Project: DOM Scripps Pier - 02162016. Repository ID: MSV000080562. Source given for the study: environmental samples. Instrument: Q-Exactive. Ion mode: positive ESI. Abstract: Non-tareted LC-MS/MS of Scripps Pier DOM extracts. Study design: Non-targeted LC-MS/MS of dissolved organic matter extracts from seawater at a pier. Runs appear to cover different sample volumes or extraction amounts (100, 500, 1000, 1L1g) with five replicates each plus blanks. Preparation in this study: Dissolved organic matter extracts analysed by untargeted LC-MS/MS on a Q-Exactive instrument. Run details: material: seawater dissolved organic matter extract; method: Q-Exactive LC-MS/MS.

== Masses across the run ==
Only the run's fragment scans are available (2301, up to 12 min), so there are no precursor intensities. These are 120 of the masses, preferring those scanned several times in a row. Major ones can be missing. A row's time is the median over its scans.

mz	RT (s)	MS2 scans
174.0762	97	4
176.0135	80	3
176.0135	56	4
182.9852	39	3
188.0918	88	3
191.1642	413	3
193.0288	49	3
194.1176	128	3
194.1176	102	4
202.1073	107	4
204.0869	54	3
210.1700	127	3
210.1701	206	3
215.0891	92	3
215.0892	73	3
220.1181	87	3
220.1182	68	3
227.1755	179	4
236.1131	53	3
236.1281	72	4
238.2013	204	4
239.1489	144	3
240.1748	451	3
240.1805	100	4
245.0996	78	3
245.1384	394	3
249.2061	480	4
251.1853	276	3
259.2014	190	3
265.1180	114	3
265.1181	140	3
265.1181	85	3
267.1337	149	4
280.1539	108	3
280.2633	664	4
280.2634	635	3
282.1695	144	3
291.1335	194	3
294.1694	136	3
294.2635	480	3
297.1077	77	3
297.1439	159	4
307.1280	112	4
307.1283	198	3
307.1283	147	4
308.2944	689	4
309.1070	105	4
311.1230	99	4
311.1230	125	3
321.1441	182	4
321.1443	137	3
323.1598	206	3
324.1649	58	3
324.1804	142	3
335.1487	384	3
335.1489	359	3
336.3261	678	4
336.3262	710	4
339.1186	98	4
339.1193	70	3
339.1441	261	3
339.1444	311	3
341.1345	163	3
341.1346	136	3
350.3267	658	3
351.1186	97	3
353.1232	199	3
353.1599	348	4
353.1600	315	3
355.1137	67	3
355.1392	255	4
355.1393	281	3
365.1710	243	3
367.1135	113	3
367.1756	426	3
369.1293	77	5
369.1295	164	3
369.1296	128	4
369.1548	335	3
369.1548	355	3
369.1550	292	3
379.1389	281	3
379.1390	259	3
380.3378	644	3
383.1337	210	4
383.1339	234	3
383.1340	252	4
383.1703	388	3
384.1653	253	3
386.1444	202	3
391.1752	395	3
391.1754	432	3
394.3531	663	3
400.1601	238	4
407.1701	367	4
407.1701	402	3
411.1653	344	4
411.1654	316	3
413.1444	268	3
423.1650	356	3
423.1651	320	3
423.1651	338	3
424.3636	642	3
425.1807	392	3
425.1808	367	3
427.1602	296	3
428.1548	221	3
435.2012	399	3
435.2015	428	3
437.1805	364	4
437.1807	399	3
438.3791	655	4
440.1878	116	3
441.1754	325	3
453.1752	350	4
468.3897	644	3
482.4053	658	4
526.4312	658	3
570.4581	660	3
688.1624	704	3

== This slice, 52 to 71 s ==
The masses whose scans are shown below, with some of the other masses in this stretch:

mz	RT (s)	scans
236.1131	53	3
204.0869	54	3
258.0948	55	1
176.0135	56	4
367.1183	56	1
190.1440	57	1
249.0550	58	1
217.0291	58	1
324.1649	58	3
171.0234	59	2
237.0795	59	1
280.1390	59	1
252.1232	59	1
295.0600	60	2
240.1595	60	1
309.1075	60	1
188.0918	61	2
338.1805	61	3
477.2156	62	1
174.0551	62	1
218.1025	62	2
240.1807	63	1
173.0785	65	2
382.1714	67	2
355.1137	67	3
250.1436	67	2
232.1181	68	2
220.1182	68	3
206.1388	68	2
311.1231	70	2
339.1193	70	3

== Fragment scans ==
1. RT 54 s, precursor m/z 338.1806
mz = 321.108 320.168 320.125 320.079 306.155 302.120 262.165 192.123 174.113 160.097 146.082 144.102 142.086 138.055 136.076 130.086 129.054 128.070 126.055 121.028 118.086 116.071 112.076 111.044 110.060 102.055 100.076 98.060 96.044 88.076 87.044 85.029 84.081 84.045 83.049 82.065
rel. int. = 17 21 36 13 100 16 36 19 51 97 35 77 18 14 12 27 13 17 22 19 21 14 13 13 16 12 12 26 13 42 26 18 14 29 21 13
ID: Ion formula C14H28NO8+; adduct and structure open. Class: Organooxygen compounds.
Annotated peaks: 306.155 C13H24NO7+ (CH4O lost) | 262.165 C12H24NO5+ (C2H4O3 lost) | 192.123 C8H18NO4+ | 174.113 C8H16NO3+ | 160.097 C7H14NO3+ | 146.082 C6H12NO3+ | 144.102 C7H14NO2+ | 142.086 C7H12NO2+ | 138.055 C7H8NO2+ | 136.076 C8H10NO+ | 130.086 C6H12NO2+ | 129.054 C6H9O3+ | 128.070 C6H10NO2+ | 126.055 C6H8NO2+ | 121.028 C7H5O2+ | 118.086 C5H12NO2+ | 116.071 C5H10NO2+ | 112.076 C6H10NO+ | 111.044 C6H7O2+ | 110.060 C6H8NO+ | 102.055 C4H8NO2+ | 100.076 C5H10NO+ | 98.060 C5H8NO+ | 96.044 C5H6NO+ | 88.076 C4H10NO+ | 87.044 C4H7O2+ | 85.029 C4H5O2+ | 84.081 C5H10N+ | 84.045 C4H6NO+ | 83.049 C5H7O+ | 82.065 C5H8N+

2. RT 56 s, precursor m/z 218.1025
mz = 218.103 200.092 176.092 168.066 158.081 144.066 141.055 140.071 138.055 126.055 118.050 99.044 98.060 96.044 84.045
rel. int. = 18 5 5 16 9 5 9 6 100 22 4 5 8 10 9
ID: Ion formula C9H16NO5+; adduct and structure open. Class: Organooxygen compounds.
Annotated peaks: 218.103 precursor | 200.092 C9H14NO4+ (H2O lost) | 176.092 C7H14NO4+ (C2H2O lost) | 168.066 C8H10NO3+ | 158.081 C7H12NO3+ (C2H4O2 lost) | 144.066 C6H10NO3+ (C3H6O2 lost) | 141.055 C7H9O3+ (C2H7NO2 lost) | 140.071 C7H10NO2+ (C2H6O3 lost) | 138.055 C7H8NO2+ | 126.055 C6H8NO2+ (C3H8O3 lost) | 118.050 C4H8NO3+ | 99.044 C5H7O2+ | 98.060 C5H8NO+ | 96.044 C5H6NO+ | 84.045 C4H6NO+

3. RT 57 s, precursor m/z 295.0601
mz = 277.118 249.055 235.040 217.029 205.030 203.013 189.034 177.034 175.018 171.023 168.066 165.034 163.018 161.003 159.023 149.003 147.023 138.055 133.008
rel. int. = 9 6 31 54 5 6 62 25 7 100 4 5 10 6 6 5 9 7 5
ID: The ion is best explained as C17H11O5+.
Annotated peaks: 249.055 C16H9O3+ (CH2O2 lost)

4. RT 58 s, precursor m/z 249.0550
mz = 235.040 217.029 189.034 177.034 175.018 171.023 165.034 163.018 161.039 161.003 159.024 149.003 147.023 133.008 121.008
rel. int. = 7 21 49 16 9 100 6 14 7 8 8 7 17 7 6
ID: Ion formula probably C16H9O3+.

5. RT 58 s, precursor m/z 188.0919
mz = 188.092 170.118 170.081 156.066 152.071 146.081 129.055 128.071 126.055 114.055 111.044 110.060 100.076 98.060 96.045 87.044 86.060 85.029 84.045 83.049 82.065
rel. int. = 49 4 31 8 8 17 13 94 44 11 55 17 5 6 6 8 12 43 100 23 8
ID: Ion formula C8H14NO4+; adduct and structure open. Class: Organooxygen compounds. Possibly formed in the source.
Annotated peaks: 188.092 precursor | 170.081 C8H12NO3+ (H2O lost) | 156.066 C7H10NO3+ (CH4O lost) | 152.071 C8H10NO2+ (2 H2O lost) | 146.081 C6H12NO3+ (C2H2O lost) | 129.055 C6H9O3+ (C2H5NO lost) | 128.071 C6H10NO2+ (C2H4O2 lost) | 126.055 C6H8NO2+ (C2H6O2 lost) | 114.055 C5H8NO2+ (C3H6O2 lost) | 111.044 C6H7O2+ (C2H7NO2 lost) | 110.060 C6H8NO+ (C2H6O3 lost) | 100.076 C5H10NO+ (C3H4O3 lost) | 98.060 C5H8NO+ (C3H6O3 lost) | 96.045 C5H6NO+ (C3H8O3 lost) | 87.044 C4H7O2+ | 86.060 C4H8NO+ | 85.029 C4H5O2+ | 84.045 C4H6NO+ | 83.049 C5H7O+ | 82.065 C5H8N+

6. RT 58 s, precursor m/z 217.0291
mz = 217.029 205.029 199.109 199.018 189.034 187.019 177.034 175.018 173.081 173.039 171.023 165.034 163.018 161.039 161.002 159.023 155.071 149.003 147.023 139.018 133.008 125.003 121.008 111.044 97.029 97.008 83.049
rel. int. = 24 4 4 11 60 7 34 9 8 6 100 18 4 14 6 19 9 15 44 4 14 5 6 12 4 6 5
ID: Losses from the precursor: H2O to 199.018, CO to 189.034, CH2O2 to 171.023. By mass alone: 111.044 C6H7O2+.

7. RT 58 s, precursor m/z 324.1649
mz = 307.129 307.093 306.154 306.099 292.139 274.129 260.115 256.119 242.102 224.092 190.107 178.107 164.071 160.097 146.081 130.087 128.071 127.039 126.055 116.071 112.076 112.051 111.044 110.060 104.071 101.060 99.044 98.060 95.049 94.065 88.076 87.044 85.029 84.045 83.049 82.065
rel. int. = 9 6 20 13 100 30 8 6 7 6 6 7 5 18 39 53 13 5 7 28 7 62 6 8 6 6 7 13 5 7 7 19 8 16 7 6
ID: Ion C13H26NO8+, likely [M+H]+ of C13H25NO8; structure open. Class: Organooxygen compounds.
Annotated peaks: 306.154 C13H24NO7+ (H2O lost) | 292.139 C12H22NO7+ (CH4O lost) | 274.129 C12H20NO6+ | 256.119 C12H18NO5+ | 242.102 C11H16NO5+ | 224.092 C11H14NO4+ | 190.107 C8H16NO4+ | 178.107 C7H16NO4+ | 164.071 C9H10NO2+ | 160.097 C7H14NO3+ | 146.081 C6H12NO3+ | 130.087 C6H12NO2+ | 128.071 C6H10NO2+ | 127.039 C6H7O3+ | 126.055 C6H8NO2+ | 116.071 C5H10NO2+ | 112.076 C6H10NO+ | 111.044 C6H7O2+ | 110.060 C6H8NO+ | 104.071 C4H10NO2+ | 101.060 C5H9O2+ | 99.044 C5H7O2+ | 98.060 C5H8NO+ | 95.049 C6H7O+ | 94.065 C6H8N+ | 88.076 C4H10NO+ | 87.044 C4H7O2+ | 85.029 C4H5O2+ | 84.045 C4H6NO+ | 83.049 C5H7O+ | 82.065 C5H8N+

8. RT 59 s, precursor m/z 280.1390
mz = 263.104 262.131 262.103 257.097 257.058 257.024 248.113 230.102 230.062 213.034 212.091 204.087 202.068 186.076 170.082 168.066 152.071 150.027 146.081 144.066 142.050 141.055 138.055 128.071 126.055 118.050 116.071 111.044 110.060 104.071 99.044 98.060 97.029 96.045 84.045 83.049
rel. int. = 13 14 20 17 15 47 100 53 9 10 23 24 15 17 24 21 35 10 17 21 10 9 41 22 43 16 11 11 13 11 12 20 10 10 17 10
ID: Ion C11H22NO7+, likely [M+H]+ of C11H21NO7; structure open. Class: Organooxygen compounds.
Annotated peaks: 248.113 C10H18NO6+ (CH4O lost) | 230.102 C10H16NO5+ | 212.091 C10H14NO4+ | 204.087 C8H14NO5+ (C3H8O2 lost) | 186.076 C8H12NO4+ | 170.082 C8H12NO3+ | 168.066 C8H10NO3+ | 152.071 C8H10NO2+ | 146.081 C6H12NO3+ | 144.066 C6H10NO3+ | 142.050 C6H8NO3+ | 141.055 C7H9O3+ | 138.055 C7H8NO2+ | 128.071 C6H10NO2+ | 126.055 C6H8NO2+ | 118.050 C4H8NO3+ | 116.071 C5H10NO2+ | 111.044 C6H7O2+ | 110.060 C6H8NO+ | 104.071 C4H10NO2+ | 99.044 C5H7O2+ | 98.060 C5H8NO+ | 97.029 C5H5O2+ | 96.045 C5H6NO+ | 84.045 C4H6NO+ | 83.049 C5H7O+

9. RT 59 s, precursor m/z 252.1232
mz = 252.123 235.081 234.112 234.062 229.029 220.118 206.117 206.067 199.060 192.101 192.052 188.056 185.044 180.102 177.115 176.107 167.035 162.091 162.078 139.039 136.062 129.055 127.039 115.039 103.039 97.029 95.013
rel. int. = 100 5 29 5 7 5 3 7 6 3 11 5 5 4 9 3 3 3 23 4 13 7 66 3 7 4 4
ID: Ion formula C13H18NO4+; adduct and structure open.
Annotated peaks: 252.123 precursor | 234.112 C13H16NO3+ (H2O lost) | 206.117 C12H16NO2+ (CH2O2 lost) | 192.101 C11H14NO2+ (C2H4O2 lost) | 180.102 C10H14NO2+ (C3H4O2 lost) | 177.115 C11H15NO+• | 176.107 C11H14NO+ (C2H4O3 lost) | 167.035 C8H7O4+ (C5H11N lost) | 162.091 C10H12NO+ (C3H6O3 lost) | 139.039 C7H7O3+ | 129.055 C6H9O3+ | 127.039 C6H7O3+ | 115.039 C5H7O3+ | 103.039 C4H7O3+ | 97.029 C5H5O2+ | 95.013 C5H3O2+

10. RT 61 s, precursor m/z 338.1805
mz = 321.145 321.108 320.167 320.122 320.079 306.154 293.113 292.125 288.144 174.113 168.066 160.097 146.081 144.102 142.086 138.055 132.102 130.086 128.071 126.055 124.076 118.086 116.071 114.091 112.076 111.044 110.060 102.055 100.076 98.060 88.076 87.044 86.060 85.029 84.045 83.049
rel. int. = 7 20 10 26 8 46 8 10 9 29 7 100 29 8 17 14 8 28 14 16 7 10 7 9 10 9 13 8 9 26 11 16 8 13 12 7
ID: Ion C14H28NO8+, likely [M+H]+ of C14H27NO8; structure open. Class: Organooxygen compounds.
Annotated peaks: 306.154 C13H24NO7+ (CH4O lost) | 288.144 C13H22NO6+ | 174.113 C8H16NO3+ | 168.066 C8H10NO3+ | 160.097 C7H14NO3+ | 146.081 C6H12NO3+ | 144.102 C7H14NO2+ | 142.086 C7H12NO2+ | 138.055 C7H8NO2+ | 132.102 C6H14NO2+ | 130.086 C6H12NO2+ | 128.071 C6H10NO2+ | 126.055 C6H8NO2+ | 124.076 C7H10NO+ | 118.086 C5H12NO2+ | 116.071 C5H10NO2+ | 114.091 C6H12NO+ | 112.076 C6H10NO+ | 111.044 C6H7O2+ | 110.060 C6H8NO+ | 102.055 C4H8NO2+ | 100.076 C5H10NO+ | 98.060 C5H8NO+ | 88.076 C4H10NO+ | 87.044 C4H7O2+ | 86.060 C4H8NO+ | 85.029 C4H5O2+ | 84.045 C4H6NO+ | 83.049 C5H7O+

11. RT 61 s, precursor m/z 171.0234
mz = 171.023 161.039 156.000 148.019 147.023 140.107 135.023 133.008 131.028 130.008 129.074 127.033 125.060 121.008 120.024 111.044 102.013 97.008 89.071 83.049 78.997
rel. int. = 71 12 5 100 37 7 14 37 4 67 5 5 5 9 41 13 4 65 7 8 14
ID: By mass alone: 111.044 C6H7O2+, 83.049 C5H7O+.

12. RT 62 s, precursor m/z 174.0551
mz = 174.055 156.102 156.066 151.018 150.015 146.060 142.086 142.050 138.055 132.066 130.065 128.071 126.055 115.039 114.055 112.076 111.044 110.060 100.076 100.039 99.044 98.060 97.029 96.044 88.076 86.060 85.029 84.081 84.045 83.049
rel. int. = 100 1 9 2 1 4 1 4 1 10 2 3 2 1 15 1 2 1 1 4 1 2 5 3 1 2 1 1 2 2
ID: Ion C10H8NO2+, likely [M+H]+ of C10H7NO2; structure open.

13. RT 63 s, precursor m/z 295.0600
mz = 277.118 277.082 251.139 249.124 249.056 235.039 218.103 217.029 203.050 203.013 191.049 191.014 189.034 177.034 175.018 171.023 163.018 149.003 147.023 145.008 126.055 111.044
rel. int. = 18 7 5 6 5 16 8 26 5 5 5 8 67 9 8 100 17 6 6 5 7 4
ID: Losses from the precursor: C2H4O2 to 235.039, C5H8O4 to 163.018. Candidate ion formulas, none certain: C17H11O5+ 0.84.

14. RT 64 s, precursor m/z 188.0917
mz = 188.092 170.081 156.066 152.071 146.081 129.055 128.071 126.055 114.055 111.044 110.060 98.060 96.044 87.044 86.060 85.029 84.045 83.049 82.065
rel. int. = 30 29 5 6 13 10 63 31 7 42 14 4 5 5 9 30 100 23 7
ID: Ion formula C8H14NO4+; adduct and structure open. Class: Organooxygen compounds. Possibly formed in the source.
Annotated peaks: 188.092 precursor | 170.081 C8H12NO3+ (H2O lost) | 156.066 C7H10NO3+ (CH4O lost) | 152.071 C8H10NO2+ (2 H2O lost) | 146.081 C6H12NO3+ (C2H2O lost) | 129.055 C6H9O3+ (C2H5NO lost) | 128.071 C6H10NO2+ (C2H4O2 lost) | 126.055 C6H8NO2+ (C2H6O2 lost) | 114.055 C5H8NO2+ (C3H6O2 lost) | 111.044 C6H7O2+ (C2H7NO2 lost) | 110.060 C6H8NO+ (C2H6O3 lost) | 98.060 C5H8NO+ (C3H6O3 lost) | 96.044 C5H6NO+ (C3H8O3 lost) | 87.044 C4H7O2+ | 86.060 C4H8NO+ | 85.029 C4H5O2+ | 84.045 C4H6NO+ | 83.049 C5H7O+ | 82.065 C5H8N+

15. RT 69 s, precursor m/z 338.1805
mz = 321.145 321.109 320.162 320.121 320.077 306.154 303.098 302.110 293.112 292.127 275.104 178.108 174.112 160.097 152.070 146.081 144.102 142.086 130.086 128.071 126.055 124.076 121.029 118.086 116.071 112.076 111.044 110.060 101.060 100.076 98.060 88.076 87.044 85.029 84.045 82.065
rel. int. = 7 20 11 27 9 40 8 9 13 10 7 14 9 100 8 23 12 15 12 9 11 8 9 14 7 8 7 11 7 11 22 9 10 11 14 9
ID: Ion C14H28NO8+, likely [M+H]+ of C14H27NO8; structure open. Class: Organooxygen compounds.
Annotated peaks: 306.154 C13H24NO7+ (CH4O lost) | 178.108 C7H16NO4+ | 174.112 C8H16NO3+ | 160.097 C7H14NO3+ | 152.070 C8H10NO2+ | 146.081 C6H12NO3+ | 144.102 C7H14NO2+ | 142.086 C7H12NO2+ | 130.086 C6H12NO2+ | 128.071 C6H10NO2+ | 126.055 C6H8NO2+ | 124.076 C7H10NO+ | 121.029 C7H5O2+ | 118.086 C5H12NO2+ | 116.071 C5H10NO2+ | 112.076 C6H10NO+ | 111.044 C6H7O2+ | 110.060 C6H8NO+ | 101.060 C5H9O2+ | 100.076 C5H10NO+ | 98.060 C5H8NO+ | 88.076 C4H10NO+ | 87.044 C4H7O2+ | 85.029 C4H5O2+ | 84.045 C4H6NO+ | 82.065 C5H8N+

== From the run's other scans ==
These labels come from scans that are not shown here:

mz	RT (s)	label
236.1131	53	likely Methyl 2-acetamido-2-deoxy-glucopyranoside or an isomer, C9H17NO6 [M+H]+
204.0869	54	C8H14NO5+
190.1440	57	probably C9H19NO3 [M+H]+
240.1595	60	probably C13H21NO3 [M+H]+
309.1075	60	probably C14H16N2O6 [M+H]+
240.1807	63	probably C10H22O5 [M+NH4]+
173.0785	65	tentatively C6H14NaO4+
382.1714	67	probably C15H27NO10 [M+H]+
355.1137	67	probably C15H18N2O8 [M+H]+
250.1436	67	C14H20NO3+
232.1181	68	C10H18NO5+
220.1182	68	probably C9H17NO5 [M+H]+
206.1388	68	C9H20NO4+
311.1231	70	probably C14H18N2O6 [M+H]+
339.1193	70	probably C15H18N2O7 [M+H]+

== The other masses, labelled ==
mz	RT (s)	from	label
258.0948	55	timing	probably [M+Na]+ of the molecule that gives 236.1131 (likely Methyl 2-acetamido-2-deoxy-glucopyranoside or an isomer)
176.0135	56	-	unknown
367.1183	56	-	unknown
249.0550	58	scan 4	tentatively C16H9O3+
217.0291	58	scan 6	unknown
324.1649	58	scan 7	probably C13H25NO8 [M+H]+
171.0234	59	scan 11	unknown
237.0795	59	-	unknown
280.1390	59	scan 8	probably C11H21NO7 [M+H]+
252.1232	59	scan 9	C13H18NO4+
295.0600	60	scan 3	C17H11O5+
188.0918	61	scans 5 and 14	C8H14NO4+
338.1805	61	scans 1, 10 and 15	probably C14H27NO8 [M+H]+
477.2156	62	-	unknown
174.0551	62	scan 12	probably C10H7NO2 [M+H]+
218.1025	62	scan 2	C9H16NO5+

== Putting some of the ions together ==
- At 53 s, 2 masses probably come from one molecule, likely Methyl 2-acetamido-2-deoxy-glucopyranoside or an isomer (C9H17NO6): 236.1131 [M+H]+ and 258.0948 [M+Na]+.